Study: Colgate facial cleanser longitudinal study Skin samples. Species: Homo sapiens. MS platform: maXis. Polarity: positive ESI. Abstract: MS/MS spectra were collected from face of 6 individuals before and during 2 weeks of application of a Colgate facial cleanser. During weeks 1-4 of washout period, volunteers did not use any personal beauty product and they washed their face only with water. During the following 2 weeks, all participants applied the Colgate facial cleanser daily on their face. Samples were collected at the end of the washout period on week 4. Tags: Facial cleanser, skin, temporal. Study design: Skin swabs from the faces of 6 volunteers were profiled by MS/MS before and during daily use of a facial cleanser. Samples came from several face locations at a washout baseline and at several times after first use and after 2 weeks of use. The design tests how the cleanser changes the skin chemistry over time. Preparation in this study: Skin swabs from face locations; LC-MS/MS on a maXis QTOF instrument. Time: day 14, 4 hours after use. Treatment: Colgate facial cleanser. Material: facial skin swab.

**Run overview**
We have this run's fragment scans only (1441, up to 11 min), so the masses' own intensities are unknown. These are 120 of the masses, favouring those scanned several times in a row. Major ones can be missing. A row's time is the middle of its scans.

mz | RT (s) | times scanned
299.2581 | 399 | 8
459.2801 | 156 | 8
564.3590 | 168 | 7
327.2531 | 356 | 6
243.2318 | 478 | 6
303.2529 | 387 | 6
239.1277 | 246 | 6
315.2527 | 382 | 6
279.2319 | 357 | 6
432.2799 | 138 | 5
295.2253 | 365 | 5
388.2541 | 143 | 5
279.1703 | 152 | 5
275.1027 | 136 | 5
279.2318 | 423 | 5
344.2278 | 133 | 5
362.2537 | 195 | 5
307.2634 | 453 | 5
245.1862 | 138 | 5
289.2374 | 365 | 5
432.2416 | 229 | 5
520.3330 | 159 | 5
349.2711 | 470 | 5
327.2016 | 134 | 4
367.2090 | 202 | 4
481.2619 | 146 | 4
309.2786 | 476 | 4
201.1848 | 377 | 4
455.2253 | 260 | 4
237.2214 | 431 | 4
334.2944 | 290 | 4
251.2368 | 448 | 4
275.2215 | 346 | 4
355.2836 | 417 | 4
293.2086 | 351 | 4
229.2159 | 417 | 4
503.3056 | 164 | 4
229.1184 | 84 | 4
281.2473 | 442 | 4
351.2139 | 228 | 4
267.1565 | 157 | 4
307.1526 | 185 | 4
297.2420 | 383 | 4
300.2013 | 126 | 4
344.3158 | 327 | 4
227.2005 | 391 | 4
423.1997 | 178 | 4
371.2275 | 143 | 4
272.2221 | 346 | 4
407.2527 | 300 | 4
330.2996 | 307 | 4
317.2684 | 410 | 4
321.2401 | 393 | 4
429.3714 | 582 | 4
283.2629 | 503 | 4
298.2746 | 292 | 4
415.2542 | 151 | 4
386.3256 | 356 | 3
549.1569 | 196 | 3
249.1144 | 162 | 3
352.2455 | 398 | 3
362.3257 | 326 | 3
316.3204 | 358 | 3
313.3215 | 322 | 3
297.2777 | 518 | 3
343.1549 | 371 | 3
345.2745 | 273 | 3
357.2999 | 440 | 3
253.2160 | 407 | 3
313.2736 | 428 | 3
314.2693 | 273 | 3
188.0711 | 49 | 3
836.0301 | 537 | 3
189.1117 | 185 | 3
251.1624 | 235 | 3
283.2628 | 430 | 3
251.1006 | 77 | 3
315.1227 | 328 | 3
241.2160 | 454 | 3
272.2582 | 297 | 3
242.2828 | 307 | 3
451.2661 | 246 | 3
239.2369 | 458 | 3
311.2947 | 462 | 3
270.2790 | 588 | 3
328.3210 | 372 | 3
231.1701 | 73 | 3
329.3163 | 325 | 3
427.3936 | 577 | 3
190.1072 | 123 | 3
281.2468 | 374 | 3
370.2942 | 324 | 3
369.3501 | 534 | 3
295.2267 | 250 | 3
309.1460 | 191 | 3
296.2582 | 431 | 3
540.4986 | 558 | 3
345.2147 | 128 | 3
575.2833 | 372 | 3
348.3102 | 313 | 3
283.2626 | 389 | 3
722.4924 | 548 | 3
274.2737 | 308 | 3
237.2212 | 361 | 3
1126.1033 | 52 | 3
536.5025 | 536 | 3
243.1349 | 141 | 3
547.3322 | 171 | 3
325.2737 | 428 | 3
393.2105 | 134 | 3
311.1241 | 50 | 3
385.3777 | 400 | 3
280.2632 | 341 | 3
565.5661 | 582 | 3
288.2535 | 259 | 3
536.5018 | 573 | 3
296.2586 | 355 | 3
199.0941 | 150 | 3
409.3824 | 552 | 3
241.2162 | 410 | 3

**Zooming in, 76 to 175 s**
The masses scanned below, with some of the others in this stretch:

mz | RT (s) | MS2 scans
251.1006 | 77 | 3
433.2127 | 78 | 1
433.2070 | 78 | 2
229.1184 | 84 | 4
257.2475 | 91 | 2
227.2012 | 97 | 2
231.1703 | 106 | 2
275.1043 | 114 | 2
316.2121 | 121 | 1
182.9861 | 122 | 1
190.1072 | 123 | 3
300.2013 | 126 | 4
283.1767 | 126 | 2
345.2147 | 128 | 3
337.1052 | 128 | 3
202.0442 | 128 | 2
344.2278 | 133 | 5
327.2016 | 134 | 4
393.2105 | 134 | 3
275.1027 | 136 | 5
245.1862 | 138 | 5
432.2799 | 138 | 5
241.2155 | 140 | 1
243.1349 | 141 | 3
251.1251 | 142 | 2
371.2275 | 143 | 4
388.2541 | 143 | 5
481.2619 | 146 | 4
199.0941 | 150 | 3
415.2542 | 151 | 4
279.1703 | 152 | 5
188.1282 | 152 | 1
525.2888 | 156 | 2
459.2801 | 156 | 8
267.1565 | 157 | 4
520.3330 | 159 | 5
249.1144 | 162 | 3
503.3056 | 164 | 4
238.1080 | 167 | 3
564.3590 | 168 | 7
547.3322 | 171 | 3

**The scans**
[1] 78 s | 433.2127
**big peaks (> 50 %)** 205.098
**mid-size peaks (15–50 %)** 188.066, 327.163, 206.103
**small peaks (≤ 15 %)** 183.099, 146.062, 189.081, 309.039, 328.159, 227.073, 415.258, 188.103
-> Tentative composition C26H29N2O4+. This scan alone may not settle the call. Confidence 0.70.
Peaks: m/z 205.098 C11H13N2O2+

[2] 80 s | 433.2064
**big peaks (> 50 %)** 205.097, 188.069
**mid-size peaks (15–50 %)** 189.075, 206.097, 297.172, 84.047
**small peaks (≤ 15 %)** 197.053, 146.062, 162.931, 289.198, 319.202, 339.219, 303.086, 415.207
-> C21H29N4O6+; most likely C21H28N4O6 as [M+H]+. No structure assigned. Confidence 0.90.
Peaks: m/z 205.097 C11H13N2O2+; m/z 206.097 C15H12N+; m/z 303.086 C16H15O6+; m/z 319.202 C18H27N2O3+

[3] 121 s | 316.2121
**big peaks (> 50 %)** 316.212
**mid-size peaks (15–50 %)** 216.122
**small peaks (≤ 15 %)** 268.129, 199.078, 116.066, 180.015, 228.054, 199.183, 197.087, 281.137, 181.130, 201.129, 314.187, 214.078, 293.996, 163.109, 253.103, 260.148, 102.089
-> Tentative composition C16H30NO5+. This scan alone may not settle the call.

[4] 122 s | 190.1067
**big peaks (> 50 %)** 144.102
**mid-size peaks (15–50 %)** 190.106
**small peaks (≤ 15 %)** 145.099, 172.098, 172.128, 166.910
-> The ion is C8H16NO4+. Confidence 0.96. Class: Carboxylic acids and derivatives. This scan alone may not settle the call.
Peaks: m/z 144.102 C7H14NO2+ (CH2O2 lost); m/z 190.106 C8H16NO4+ (precursor)

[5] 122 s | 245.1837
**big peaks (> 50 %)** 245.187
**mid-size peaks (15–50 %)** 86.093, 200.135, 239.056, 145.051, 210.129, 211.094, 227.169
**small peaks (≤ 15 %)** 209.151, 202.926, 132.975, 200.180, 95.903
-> The ion is C12H25N2O3+. This scan alone may not settle the call. Much of the strong signal is not assigned to this ion.

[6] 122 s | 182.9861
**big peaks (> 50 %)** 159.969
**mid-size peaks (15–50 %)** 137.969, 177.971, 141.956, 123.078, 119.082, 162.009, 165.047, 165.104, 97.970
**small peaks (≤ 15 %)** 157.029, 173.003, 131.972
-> Likely inorganic or metal-containing ion. This scan alone may not settle the call. Confidence 0.71.

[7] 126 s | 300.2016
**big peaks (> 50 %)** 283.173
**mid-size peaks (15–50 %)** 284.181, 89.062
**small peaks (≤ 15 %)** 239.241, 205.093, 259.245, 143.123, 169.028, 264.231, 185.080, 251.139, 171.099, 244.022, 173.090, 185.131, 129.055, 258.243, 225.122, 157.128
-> Tentative composition C12H30NO7+. This ion alone may not settle the call. Confidence 0.73.
Peaks: m/z 283.173 C12H27O7+ (NH3 lost)

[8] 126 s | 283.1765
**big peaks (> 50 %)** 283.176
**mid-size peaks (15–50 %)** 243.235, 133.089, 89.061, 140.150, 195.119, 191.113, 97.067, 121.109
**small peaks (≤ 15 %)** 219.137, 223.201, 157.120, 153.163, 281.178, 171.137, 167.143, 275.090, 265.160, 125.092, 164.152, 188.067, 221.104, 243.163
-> The ion is C12H27O7+. This scan alone may not settle the call.

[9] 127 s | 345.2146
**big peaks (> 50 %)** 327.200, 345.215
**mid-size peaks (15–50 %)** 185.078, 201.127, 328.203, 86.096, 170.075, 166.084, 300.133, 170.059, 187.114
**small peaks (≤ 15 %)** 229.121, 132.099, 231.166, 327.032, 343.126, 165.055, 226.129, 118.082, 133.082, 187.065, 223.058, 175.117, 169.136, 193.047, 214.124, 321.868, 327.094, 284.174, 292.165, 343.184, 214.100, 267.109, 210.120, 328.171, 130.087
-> Tentative composition C15H29N4O5+. This scan alone may not settle the call. Confidence 0.50.
Peaks: m/z 86.096 C5H12N+; m/z 165.055 C9H9O3+; m/z 170.059 C11H8NO+; m/z 214.124 C14H16NO+; m/z 292.165 C15H22N3O3+ (2 H2O + NH3 lost); m/z 327.200 C15H27N4O4+ (H2O lost); m/z 345.215 C15H29N4O5+ (precursor)

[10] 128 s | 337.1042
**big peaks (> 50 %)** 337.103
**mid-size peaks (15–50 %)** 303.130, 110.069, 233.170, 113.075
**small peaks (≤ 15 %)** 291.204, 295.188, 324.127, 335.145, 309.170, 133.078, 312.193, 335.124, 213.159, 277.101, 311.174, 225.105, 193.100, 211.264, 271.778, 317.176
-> Tentative composition C18H18NaO5+. This ion alone may not settle the call. Much of the strong signal is not assigned to this ion.

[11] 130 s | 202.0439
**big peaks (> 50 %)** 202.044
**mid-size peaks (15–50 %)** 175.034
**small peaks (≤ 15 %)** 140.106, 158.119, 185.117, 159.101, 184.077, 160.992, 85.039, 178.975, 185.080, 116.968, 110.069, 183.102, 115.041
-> Tentative composition C10H8N3S+.

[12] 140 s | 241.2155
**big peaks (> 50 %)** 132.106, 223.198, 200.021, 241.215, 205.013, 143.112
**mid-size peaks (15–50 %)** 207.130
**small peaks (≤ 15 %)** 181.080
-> Tentative composition C15H29O2+. Much of the strong signal is not assigned to this ion.

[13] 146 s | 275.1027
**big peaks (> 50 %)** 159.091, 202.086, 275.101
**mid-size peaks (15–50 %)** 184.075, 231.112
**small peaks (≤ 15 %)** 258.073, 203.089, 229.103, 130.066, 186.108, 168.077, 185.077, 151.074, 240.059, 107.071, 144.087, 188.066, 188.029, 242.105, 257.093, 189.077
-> C14H15N2O4+; most likely C14H14N2O4 as [M+H]+. No structure assigned. Confidence 0.96. Class: Harmala alkaloids.
Ranked candidates for C14H14N2O4 [M+H]+: CC1(C(=O)O)NC(C(=O)O)Cc2c1[nH]c1ccccc21, p=23%; O=C(O)CC1NC(C(=O)O)Cc2c1[nH]c1ccccc21 (in silico), p=10%; something else, p=67%
Peaks: m/z 130.066 C9H8N+; m/z 151.074 C9H11O2+; m/z 159.091 C10H11N2+; m/z 184.075 C12H10NO+ (C2H5NO3 lost); m/z 202.086 C12H12NO2+ (C2H3NO2 lost); m/z 231.112 C13H15N2O2+ (CO2 lost); m/z 275.101 C14H15N2O4+ (precursor)

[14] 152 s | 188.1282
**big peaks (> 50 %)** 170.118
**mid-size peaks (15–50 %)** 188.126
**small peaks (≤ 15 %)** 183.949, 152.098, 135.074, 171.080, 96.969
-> C9H18NO3+; most likely C9H17NO3 as [M+H]+. No structure assigned. Confidence 0.95.
Ranked candidates for C9H17NO3 [M+H]+: Hyacinthacine A4, CC1CCC2C(O)C(O)C(CO)N12, p=15%; 8-methyl-2,3,5,6,7,8a-hexahydro-1H-indolizine-1,2,8-triol, CC1(O)CCCN2CC(O)C(O)C21, p=3%; something else, p=82%
Peaks: m/z 170.118 C9H16NO2+ (H2O lost); m/z 188.126 C9H18NO3+ (precursor)

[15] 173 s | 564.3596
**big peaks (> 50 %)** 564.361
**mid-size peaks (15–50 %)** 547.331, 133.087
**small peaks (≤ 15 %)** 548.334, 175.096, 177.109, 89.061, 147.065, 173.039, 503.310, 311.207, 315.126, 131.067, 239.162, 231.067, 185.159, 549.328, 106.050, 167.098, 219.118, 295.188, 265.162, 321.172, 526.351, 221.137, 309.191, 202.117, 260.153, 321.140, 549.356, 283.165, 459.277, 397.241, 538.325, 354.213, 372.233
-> Likely dodecaethylene glycol, OCCOCCOCCOCCOCCOCCOCCOCCOCCOCCOCCOCCO (C24H50O13, [M+NH4]+). Confidence 0.78. Class: Organooxygen compounds.
Ranked candidates for C24H50O13 [M+NH4]+: dodecaethylene glycol, OCCOCCOCCOCCOCCOCCOCCOCCOCCOCCOCCOCCO, p=78%; something else, p=22%
Peaks: m/z 89.061 C4H9O2+ from *CCOCCO; m/z 133.087 C6H13O3+ from *CCOCCOCCO; m/z 147.065 C6H11O4+; m/z 175.096 C8H15O4+; m/z 219.118 C17H15+; m/z 221.137 C10H21O5+ from *CCOCCOCCOCCOCCO; m/z 239.162 C14H23O3+; m/z 265.162 C12H25O6+ from *CCOCCOCCOCCOCCOCCO; m/z 295.188 C17H27O4+; m/z 309.191 C14H29O7+ from *CCOCCOCCOCCOCCOCCOCCO; m/z 311.207 C14H31O7+ from *CCOCCOCCOCCOCCOCCOCCO; m/z 459.277 C20H43O11+ from *OCCOCCOCCOCCOCCOCCOCCOCCOCCOCCO; m/z 547.331 C24H51O13+ (NH3 lost); m/z 564.361 C24H54NO13+ (precursor)

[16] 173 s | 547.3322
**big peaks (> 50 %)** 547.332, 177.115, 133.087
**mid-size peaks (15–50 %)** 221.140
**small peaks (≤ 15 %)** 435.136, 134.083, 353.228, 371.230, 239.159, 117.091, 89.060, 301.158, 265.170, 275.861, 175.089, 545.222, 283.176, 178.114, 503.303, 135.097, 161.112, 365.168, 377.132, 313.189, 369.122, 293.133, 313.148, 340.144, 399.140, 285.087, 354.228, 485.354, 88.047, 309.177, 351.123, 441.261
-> Elutes with scan 15, and the two masses fit one molecule, C24H50O13, as [M+NH4]+ there and [M+H]+ here. The ion is then C24H51O13+.

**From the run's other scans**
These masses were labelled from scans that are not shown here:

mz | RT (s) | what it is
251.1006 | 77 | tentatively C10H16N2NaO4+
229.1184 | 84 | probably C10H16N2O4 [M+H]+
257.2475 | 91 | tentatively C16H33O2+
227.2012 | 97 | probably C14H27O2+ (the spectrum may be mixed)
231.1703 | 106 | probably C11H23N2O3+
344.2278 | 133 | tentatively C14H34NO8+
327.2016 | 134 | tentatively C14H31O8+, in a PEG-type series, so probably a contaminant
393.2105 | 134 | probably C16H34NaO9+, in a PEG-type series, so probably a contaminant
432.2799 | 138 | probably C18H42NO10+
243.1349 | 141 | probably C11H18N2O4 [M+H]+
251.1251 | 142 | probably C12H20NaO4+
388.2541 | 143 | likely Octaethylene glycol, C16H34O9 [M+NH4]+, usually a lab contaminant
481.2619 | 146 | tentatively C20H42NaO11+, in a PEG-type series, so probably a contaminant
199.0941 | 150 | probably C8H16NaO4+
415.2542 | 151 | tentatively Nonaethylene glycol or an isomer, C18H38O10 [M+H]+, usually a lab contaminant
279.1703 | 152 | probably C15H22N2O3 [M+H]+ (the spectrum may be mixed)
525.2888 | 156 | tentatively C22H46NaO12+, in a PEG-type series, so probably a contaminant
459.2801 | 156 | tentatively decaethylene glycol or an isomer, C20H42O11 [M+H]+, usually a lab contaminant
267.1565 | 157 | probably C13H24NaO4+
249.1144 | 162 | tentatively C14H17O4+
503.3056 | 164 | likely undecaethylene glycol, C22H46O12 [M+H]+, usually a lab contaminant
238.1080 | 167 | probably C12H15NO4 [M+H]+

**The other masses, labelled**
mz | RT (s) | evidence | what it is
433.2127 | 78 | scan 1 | tentatively C26H29N2O4+
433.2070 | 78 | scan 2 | probably C21H28N4O6 [M+H]+
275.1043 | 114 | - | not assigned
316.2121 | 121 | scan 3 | tentatively C16H30NO5+
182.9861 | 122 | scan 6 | probably an inorganic or metal-containing ion
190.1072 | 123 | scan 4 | probably C8H16NO4+
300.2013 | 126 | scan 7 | tentatively C12H30NO7+
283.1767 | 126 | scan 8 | probably C12H27O7+, in a PEG-type series, so probably a contaminant
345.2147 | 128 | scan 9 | tentatively C15H29N4O5+
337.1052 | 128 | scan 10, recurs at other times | tentatively C18H18NaO5+ (the spectrum may be mixed) (perhaps background, or a peak's tail)
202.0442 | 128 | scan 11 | tentatively C10H8N3S+
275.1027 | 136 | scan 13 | probably C14H14N2O4 [M+H]+
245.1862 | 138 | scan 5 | probably C12H25N2O3+ (the spectrum may be mixed)
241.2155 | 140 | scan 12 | tentatively C15H29O2+ (the spectrum may be mixed)
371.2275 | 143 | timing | probably [M+H]+ of the molecule that gives 388.2541 (likely Octaethylene glycol), usually a lab contaminant
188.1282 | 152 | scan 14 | probably C9H17NO3 [M+H]+
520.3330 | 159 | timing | probably [M+NH4]+ of the molecule that gives 503.3056 (likely undecaethylene glycol), usually a lab contaminant
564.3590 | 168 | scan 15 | likely dodecaethylene glycol, C24H50O13 [M+NH4]+, usually a lab contaminant
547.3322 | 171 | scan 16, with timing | probably [M+H]+ of the molecule that gives 564.3590 (likely dodecaethylene glycol), usually a lab contaminant

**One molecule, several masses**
- At 143 s, 2 masses probably come from one molecule, likely Octaethylene glycol (C16H34O9), usually a lab contaminant: 388.2541 [M+NH4]+ and 371.2275 [M+H]+.
- At 164 s, 2 masses probably come from one molecule, likely undecaethylene glycol (C22H46O12), usually a lab contaminant: 503.3056 [M+H]+ and 520.3330 [M+NH4]+.
- At 168 s, 2 masses probably come from one molecule, likely dodecaethylene glycol (C24H50O13), usually a lab contaminant: 564.3590 [M+NH4]+ and 547.3322 [M+H]+.